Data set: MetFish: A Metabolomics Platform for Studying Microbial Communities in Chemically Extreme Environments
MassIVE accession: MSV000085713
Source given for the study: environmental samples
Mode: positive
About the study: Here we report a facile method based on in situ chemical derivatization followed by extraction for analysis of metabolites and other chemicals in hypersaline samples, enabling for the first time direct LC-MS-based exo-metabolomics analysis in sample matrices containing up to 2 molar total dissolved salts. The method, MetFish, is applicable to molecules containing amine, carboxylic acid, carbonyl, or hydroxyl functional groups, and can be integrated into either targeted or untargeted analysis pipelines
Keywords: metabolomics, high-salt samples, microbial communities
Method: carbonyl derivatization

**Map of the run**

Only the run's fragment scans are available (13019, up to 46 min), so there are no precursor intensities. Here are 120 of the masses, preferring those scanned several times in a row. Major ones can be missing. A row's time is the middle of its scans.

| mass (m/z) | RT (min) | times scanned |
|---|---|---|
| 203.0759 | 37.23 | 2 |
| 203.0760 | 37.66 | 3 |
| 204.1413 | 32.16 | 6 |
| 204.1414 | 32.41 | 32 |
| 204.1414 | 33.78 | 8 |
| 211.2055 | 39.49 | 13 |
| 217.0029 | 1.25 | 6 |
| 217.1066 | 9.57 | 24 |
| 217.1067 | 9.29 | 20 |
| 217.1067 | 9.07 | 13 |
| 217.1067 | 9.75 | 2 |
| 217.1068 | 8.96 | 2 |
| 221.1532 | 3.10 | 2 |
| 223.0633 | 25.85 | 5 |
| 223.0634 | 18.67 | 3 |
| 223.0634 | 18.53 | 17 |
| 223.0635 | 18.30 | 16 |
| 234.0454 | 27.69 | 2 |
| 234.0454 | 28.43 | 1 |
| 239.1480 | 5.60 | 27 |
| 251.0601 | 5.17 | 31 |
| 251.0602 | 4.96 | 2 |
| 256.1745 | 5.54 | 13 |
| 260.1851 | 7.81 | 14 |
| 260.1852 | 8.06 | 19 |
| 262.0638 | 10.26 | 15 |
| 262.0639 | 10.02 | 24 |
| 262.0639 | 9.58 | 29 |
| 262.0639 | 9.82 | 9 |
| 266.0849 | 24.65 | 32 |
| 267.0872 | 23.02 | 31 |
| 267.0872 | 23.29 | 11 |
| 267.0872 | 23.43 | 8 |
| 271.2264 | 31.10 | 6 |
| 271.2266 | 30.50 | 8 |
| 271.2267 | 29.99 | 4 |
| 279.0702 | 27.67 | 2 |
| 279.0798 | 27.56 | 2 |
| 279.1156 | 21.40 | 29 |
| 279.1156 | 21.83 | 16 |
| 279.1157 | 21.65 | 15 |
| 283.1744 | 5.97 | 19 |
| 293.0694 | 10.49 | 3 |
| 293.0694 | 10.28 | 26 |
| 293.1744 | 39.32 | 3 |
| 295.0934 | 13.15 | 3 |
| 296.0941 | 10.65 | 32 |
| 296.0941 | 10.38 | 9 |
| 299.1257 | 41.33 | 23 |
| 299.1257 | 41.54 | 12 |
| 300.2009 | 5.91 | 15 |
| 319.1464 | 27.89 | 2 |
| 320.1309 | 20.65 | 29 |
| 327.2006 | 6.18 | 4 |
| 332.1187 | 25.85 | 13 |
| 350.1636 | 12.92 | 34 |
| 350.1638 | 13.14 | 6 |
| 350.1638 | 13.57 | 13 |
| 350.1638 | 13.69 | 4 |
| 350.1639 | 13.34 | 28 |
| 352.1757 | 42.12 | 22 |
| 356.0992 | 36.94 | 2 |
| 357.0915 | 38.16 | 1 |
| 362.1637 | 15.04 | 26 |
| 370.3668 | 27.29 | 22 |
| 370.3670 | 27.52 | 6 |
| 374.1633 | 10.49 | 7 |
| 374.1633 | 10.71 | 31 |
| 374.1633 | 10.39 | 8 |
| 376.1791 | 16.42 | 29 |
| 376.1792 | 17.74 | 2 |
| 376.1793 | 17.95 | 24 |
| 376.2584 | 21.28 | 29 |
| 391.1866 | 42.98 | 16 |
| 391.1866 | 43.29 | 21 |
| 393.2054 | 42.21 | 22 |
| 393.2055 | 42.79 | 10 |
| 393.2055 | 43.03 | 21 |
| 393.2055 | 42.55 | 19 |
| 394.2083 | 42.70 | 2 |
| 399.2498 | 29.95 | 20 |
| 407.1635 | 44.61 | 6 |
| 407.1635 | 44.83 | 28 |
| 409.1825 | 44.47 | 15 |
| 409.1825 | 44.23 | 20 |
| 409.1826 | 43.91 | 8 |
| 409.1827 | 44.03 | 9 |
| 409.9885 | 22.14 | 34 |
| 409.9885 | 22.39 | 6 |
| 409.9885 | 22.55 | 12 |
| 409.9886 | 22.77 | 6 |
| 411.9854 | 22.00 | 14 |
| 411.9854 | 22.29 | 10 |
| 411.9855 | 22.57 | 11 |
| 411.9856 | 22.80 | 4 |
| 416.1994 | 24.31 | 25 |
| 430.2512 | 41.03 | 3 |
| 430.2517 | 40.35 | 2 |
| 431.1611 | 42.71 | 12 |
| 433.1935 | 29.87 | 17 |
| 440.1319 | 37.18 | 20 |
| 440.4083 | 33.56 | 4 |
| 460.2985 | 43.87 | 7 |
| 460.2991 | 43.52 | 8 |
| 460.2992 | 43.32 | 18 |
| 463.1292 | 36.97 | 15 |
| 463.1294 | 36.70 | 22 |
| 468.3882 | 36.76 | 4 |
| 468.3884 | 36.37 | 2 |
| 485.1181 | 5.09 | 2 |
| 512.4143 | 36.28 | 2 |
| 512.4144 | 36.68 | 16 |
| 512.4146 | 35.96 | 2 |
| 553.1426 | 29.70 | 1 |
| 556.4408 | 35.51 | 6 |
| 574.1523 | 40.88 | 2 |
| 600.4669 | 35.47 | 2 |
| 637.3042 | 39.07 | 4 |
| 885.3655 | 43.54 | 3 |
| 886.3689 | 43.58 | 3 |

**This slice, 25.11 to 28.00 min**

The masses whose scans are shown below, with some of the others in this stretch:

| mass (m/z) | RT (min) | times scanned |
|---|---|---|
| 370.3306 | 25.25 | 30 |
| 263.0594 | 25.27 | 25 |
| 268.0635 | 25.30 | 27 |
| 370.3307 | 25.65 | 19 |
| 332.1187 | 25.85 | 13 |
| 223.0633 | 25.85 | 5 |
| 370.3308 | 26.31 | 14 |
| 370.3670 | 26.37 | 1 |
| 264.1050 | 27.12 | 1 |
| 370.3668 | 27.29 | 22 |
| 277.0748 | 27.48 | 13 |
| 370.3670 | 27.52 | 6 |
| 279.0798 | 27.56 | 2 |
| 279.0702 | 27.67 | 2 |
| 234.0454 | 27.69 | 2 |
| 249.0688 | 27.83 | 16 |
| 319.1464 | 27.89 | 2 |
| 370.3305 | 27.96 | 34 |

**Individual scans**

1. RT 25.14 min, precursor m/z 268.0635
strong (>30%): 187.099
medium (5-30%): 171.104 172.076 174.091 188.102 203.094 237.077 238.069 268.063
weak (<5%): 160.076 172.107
Ion C12H14NO4S+, likely [M+H]+ of C12H13NO4S; structure open. Class: Naphthalenes.
Peaks:
  172.076 C11H10NO+ loss of CH4O3S
  174.091 C11H12NO+ loss of CH2O3S
  187.099 C12H13NO+•
  203.094 C12H13NO2+•
  268.063 precursor

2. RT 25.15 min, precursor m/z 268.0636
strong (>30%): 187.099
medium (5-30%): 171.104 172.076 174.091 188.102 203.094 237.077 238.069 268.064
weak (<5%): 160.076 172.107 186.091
Ion C12H14NO4S+, likely [M+H]+ of C12H13NO4S; structure open. Class: Naphthalenes.
Peaks:
  172.076 C11H10NO+ loss of CH4O3S
  174.091 C11H12NO+ loss of CH2O3S
  187.099 C12H13NO+•
  203.094 C12H13NO2+•
  268.064 precursor

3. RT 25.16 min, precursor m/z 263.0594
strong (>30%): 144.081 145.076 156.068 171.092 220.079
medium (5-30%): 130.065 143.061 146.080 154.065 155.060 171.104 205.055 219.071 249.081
Ion C11H11N4O2S+; neutral C11H10N4O2S, RDBE 9; structure open.
Peaks:
  130.065 C9H8N+
  143.061 C9H7N2+
  144.081 C10H10N+
  145.076 C9H9N2+
  155.060 C10H7N2+
  156.068 C10H8N2+•
  205.055 C9H9N4S+ loss of C2H2O2
  219.071 C10H11N4S+ loss of CO2

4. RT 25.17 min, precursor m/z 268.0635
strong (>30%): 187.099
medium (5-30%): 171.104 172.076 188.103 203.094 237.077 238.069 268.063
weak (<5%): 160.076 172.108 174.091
Ion C12H14NO4S+, likely [M+H]+ of C12H13NO4S; structure open. Class: Naphthalenes.
Peaks:
  172.076 C11H10NO+ loss of CH4O3S
  174.091 C11H12NO+ loss of CH2O3S
  187.099 C12H13NO+•
  203.094 C12H13NO2+•
  268.063 precursor

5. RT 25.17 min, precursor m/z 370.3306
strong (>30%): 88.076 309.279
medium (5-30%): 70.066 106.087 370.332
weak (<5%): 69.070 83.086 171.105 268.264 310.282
Tentative: FA 18:1 amide of diethanolamine (C22H43NO3, [M+H]+). Double-bond position and branching are not determined.
Peaks:
  70.066 C4H8N+
  88.076 C4H10NO+
  106.087 C4H12NO2+
  309.279 C20H37O2+ loss of C2H7NO
  370.332 precursor

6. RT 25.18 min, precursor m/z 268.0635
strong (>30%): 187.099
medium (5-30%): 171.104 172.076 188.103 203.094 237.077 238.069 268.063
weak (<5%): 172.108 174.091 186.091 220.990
Ion C12H14NO4S+, likely [M+H]+ of C12H13NO4S; structure open. Class: Naphthalenes.
Peaks:
  172.076 C11H10NO+ loss of CH4O3S
  174.091 C11H12NO+ loss of CH2O3S
  187.099 C12H13NO+•
  203.094 C12H13NO2+•
  268.063 precursor

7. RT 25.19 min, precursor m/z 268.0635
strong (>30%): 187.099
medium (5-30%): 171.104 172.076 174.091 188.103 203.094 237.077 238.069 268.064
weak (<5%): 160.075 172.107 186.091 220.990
Ion C12H14NO4S+, likely [M+H]+ of C12H13NO4S; structure open. Class: Naphthalenes.
Peaks:
  172.076 C11H10NO+ loss of CH4O3S
  174.091 C11H12NO+ loss of CH2O3S
  187.099 C12H13NO+•
  203.094 C12H13NO2+•
  268.064 precursor

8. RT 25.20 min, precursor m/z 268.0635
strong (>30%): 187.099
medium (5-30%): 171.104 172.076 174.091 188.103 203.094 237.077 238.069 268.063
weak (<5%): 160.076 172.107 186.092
Ion C12H14NO4S+, likely [M+H]+ of C12H13NO4S; structure open. Class: Naphthalenes.
Peaks:
  172.076 C11H10NO+ loss of CH4O3S
  174.091 C11H12NO+ loss of CH2O3S
  187.099 C12H13NO+•
  203.094 C12H13NO2+•
  268.063 precursor

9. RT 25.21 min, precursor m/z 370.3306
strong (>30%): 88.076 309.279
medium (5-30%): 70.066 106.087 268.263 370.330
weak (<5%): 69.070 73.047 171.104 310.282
Tentative: FA 18:1 amide of diethanolamine (C22H43NO3, [M+H]+). Double-bond position and branching are not determined. Compound class: N-acyl amide.
Peaks:
  70.066 C4H8N+
  88.076 C4H10NO+
  106.087 C4H12NO2+
  309.279 C20H37O2+ loss of C2H7NO
  370.330 precursor

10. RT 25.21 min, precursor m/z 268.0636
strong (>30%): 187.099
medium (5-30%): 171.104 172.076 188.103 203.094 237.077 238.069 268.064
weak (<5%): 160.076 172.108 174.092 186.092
Ion C12H14NO4S+, likely [M+H]+ of C12H13NO4S; structure open. Class: Naphthalenes.
Peaks:
  172.076 C11H10NO+ loss of CH4O3S
  174.092 C11H12NO+ loss of CH2O3S
  187.099 C12H13NO+•
  203.094 C12H13NO2+•
  268.064 precursor

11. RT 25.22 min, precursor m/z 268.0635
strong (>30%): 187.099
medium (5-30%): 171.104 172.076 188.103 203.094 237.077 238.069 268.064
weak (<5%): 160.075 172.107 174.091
Ion C12H14NO4S+, likely [M+H]+ of C12H13NO4S; structure open. Class: Naphthalenes.
Peaks:
  172.076 C11H10NO+ loss of CH4O3S
  174.091 C11H12NO+ loss of CH2O3S
  187.099 C12H13NO+•
  268.064 precursor

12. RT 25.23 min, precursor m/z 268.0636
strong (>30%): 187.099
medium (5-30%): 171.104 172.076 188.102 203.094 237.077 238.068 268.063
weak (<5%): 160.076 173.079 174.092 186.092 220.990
Ion C12H14NO4S+, likely [M+H]+ of C12H13NO4S; structure open. Class: Naphthalenes.
Peaks:
  172.076 C11H10NO+ loss of CH4O3S
  174.092 C11H12NO+ loss of CH2O3S
  187.099 C12H13NO+•
  268.063 precursor

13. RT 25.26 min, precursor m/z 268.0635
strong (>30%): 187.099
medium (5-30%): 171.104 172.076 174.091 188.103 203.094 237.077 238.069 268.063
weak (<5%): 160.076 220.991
Ion C12H14NO4S+, likely [M+H]+ of C12H13NO4S; structure open.
Peaks:
  172.076 C11H10NO+ loss of CH4O3S
  174.091 C11H12NO+ loss of CH2O3S
  187.099 C12H13NO+•
  203.094 C12H13NO2+•
  268.063 precursor

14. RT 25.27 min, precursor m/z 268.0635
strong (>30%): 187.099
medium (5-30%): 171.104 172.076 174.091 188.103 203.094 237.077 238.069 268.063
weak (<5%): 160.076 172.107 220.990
Ion C12H14NO4S+, likely [M+H]+ of C12H13NO4S; structure open. Class: Naphthalenes.
Peaks:
  172.076 C11H10NO+ loss of CH4O3S
  174.091 C11H12NO+ loss of CH2O3S
  187.099 C12H13NO+•
  203.094 C12H13NO2+•
  268.063 precursor

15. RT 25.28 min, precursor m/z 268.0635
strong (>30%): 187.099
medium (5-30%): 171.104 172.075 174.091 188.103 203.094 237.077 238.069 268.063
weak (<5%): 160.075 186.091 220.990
Ion C12H14NO4S+, likely [M+H]+ of C12H13NO4S; structure open.
Peaks:
  172.075 C11H10NO+ loss of CH4O3S
  174.091 C11H12NO+ loss of CH2O3S
  187.099 C12H13NO+•
  203.094 C12H13NO2+•
  268.063 precursor

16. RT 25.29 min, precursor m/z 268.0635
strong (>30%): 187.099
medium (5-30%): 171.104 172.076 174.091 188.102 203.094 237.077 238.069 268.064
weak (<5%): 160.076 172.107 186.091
Ion C12H14NO4S+, likely [M+H]+ of C12H13NO4S; structure open. Class: Naphthalenes.
Peaks:
  172.076 C11H10NO+ loss of CH4O3S
  174.091 C11H12NO+ loss of CH2O3S
  187.099 C12H13NO+•
  203.094 C12H13NO2+•
  268.064 precursor

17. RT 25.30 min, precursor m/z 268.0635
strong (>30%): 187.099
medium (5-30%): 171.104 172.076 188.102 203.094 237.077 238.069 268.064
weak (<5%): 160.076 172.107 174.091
Ion C12H14NO4S+, likely [M+H]+ of C12H13NO4S; structure open.
Peaks:
  172.076 C11H10NO+ loss of CH4O3S
  187.099 C12H13NO+•
  203.094 C12H13NO2+•
  268.064 precursor

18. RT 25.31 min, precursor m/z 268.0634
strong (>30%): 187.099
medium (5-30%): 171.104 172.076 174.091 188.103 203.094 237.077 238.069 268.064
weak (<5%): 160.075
Ion C12H14NO4S+, likely [M+H]+ of C12H13NO4S; structure open. Class: Naphthalenes.
Peaks:
  172.076 C11H10NO+ loss of CH4O3S
  174.091 C11H12NO+ loss of CH2O3S
  187.099 C12H13NO+•
  268.064 precursor

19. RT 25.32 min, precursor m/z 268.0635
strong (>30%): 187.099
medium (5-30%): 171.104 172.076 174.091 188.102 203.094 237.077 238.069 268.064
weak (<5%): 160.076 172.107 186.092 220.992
Ion C12H14NO4S+, likely [M+H]+ of C12H13NO4S; structure open. Class: Naphthalenes.
Peaks:
  172.076 C11H10NO+ loss of CH4O3S
  174.091 C11H12NO+ loss of CH2O3S
  187.099 C12H13NO+•
  203.094 C12H13NO2+•
  268.064 precursor

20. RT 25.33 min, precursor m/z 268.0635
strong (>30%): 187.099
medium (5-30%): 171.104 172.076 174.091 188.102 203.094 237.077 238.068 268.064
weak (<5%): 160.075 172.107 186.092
Ion C12H14NO4S+, likely [M+H]+ of C12H13NO4S; structure open. Class: Naphthalenes.
Peaks:
  172.076 C11H10NO+ loss of CH4O3S
  174.091 C11H12NO+ loss of CH2O3S
  187.099 C12H13NO+•
  203.094 C12H13NO2+•
  268.064 precursor

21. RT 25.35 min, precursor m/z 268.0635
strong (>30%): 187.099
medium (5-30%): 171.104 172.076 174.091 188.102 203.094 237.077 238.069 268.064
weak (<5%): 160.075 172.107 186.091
Ion C12H14NO4S+, likely [M+H]+ of C12H13NO4S; structure open. Class: Naphthalenes.
Peaks:
  172.076 C11H10NO+ loss of CH4O3S
  174.091 C11H12NO+ loss of CH2O3S
  187.099 C12H13NO+•
  268.064 precursor

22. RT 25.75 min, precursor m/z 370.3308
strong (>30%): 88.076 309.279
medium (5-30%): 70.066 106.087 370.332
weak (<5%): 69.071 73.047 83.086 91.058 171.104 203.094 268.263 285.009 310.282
Likely the lipid FA 18:1 amide of diethanolamine (C22H43NO3, [M+H]+).
Peaks:
  70.066 C4H8N+
  88.076 C4H10NO+
  106.087 C4H12NO2+
  309.279 C20H37O2+ loss of C2H7NO
  370.332 precursor

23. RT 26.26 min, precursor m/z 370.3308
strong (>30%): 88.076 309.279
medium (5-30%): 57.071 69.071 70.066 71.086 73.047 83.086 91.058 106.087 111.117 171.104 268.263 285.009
Likely the lipid FA 18:1 amide of diethanolamine (C22H43NO3, [M+H]+).
Peaks:
  57.071 C4H9+
  69.071 C5H9+
  70.066 C4H8N+
  71.086 C5H11+
  83.086 C6H11+
  88.076 C4H10NO+
  106.087 C4H12NO2+
  111.117 C8H15+
  309.279 C20H37O2+ loss of C2H7NO

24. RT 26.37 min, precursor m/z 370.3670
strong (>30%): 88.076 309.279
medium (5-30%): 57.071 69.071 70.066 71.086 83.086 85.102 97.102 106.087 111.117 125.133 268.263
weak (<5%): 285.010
Ion formula C23H48NO2+; adduct and structure open.
Peaks:
  57.071 C4H9+
  69.071 C5H9+
  71.086 C5H11+
  83.086 C6H11+
  85.102 C6H13+
  97.102 C7H13+
  111.117 C8H15+
  125.133 C9H17+
  268.263 C17H34NO+

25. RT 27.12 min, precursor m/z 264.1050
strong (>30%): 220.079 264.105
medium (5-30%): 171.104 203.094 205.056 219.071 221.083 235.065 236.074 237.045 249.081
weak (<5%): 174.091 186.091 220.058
Ion C14H18NO2S+, likely [M+H]+ of C14H17NO2S; structure open. Class: Naphthalenes. This scan alone may not settle the call.
Structure candidates for C14H17NO2S [M+H]+, most likely first:
  ethyl (R)-5-(dimethylamino)naphthalene-1-sulfinate, CCOS(=O)c1cccc2c(N(C)C)cccc12 20%
  5-ethylsulfonyl-N,N-dimethylnaphthalen-1-amine, CCS(=O)(=O)c1cccc2c(N(C)C)cccc12 5%
  other 75%
Peaks:
  186.091 C12H12NO+ loss of C2H6OS
  205.056 C11H11NOS+•
  220.079 C12H14NOS+ loss of C2H4O
  236.074 C12H14NO2S+ loss of C2H4
  264.105 precursor

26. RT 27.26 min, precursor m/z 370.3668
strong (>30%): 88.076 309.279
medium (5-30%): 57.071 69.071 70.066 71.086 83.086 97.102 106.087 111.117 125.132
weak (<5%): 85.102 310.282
Ion formula C23H48NO2+; adduct and structure open.
Peaks:
  57.071 C4H9+
  69.071 C5H9+
  71.086 C5H11+
  83.086 C6H11+
  85.102 C6H13+
  97.102 C7H13+
  111.117 C8H15+
  125.132 C9H17+

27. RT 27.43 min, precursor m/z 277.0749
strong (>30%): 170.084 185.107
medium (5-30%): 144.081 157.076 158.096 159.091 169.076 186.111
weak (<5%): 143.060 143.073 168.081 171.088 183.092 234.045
Reads as calcium adduct ion (CaC14H13N4+).

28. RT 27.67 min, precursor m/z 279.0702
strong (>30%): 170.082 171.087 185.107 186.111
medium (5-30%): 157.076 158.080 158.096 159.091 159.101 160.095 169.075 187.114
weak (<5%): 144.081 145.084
Formula: undetermined. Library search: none.

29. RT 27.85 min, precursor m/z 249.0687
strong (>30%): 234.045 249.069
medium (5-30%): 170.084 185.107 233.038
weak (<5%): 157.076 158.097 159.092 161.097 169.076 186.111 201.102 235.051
Ion C12H13N2O2S+, likely [M+H]+ of C12H12N2O2S; structure open.
Peaks:
  169.076 C11H9N2+ loss of CH4O2S
  170.084 C11H10N2+•
  185.107 C12H13N2+ loss of O2S
  233.038 C11H9N2O2S+ loss of CH4
  249.069 precursor

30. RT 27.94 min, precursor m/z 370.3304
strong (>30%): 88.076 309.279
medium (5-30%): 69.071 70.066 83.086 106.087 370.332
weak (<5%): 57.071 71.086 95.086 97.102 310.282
Likely the lipid FA 18:1 amide of diethanolamine (C22H43NO3, [M+H]+).
Peaks:
  69.071 C5H9+
  70.066 C4H8N+
  83.086 C6H11+
  88.076 C4H10NO+
  106.087 C4H12NO2+
  309.279 C20H37O2+ loss of C2H7NO
  370.332 precursor

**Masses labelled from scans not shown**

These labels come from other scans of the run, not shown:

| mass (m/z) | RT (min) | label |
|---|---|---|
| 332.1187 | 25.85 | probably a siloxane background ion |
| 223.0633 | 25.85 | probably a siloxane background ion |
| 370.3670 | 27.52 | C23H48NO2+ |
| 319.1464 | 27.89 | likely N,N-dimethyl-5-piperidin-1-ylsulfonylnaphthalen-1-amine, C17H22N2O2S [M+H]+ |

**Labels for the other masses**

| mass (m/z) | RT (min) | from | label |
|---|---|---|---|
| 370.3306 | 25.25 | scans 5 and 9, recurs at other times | tentatively FA 18:1 amide of diethanolamine or an isomer, C22H43NO3 [M+H]+, usually a lab contaminant (perhaps background, or a peak's tail) |
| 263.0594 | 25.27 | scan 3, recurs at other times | C11H11N4O2S+ (perhaps background, or a peak's tail) |
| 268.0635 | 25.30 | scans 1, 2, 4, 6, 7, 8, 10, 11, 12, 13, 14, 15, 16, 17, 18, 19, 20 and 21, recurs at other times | probably C12H13NO4S [M+H]+ (perhaps background, or a peak's tail) |
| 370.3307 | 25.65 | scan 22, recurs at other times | likely FA 18:1 amide of diethanolamine, C22H43NO3 [M+H]+, usually a lab contaminant (perhaps background, or a peak's tail) |
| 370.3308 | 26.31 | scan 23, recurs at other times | likely FA 18:1 amide of diethanolamine, C22H43NO3 [M+H]+, usually a lab contaminant (perhaps background, or a peak's tail) |
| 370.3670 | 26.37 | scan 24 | C23H48NO2+ |
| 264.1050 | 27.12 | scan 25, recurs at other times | probably C14H17NO2S [M+H]+ (perhaps background, or a peak's tail) |
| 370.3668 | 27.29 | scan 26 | C23H48NO2+ |
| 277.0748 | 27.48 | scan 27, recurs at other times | probably a calcium adduct ion (perhaps background, or a peak's tail) |
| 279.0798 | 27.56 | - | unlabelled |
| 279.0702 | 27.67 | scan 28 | unlabelled |
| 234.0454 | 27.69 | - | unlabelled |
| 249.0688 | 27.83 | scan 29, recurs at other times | probably C12H12N2O2S [M+H]+ (perhaps background, or a peak's tail) |
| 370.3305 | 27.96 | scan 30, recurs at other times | likely FA 18:1 amide of diethanolamine, C22H43NO3 [M+H]+, usually a lab contaminant (perhaps background, or a peak's tail) |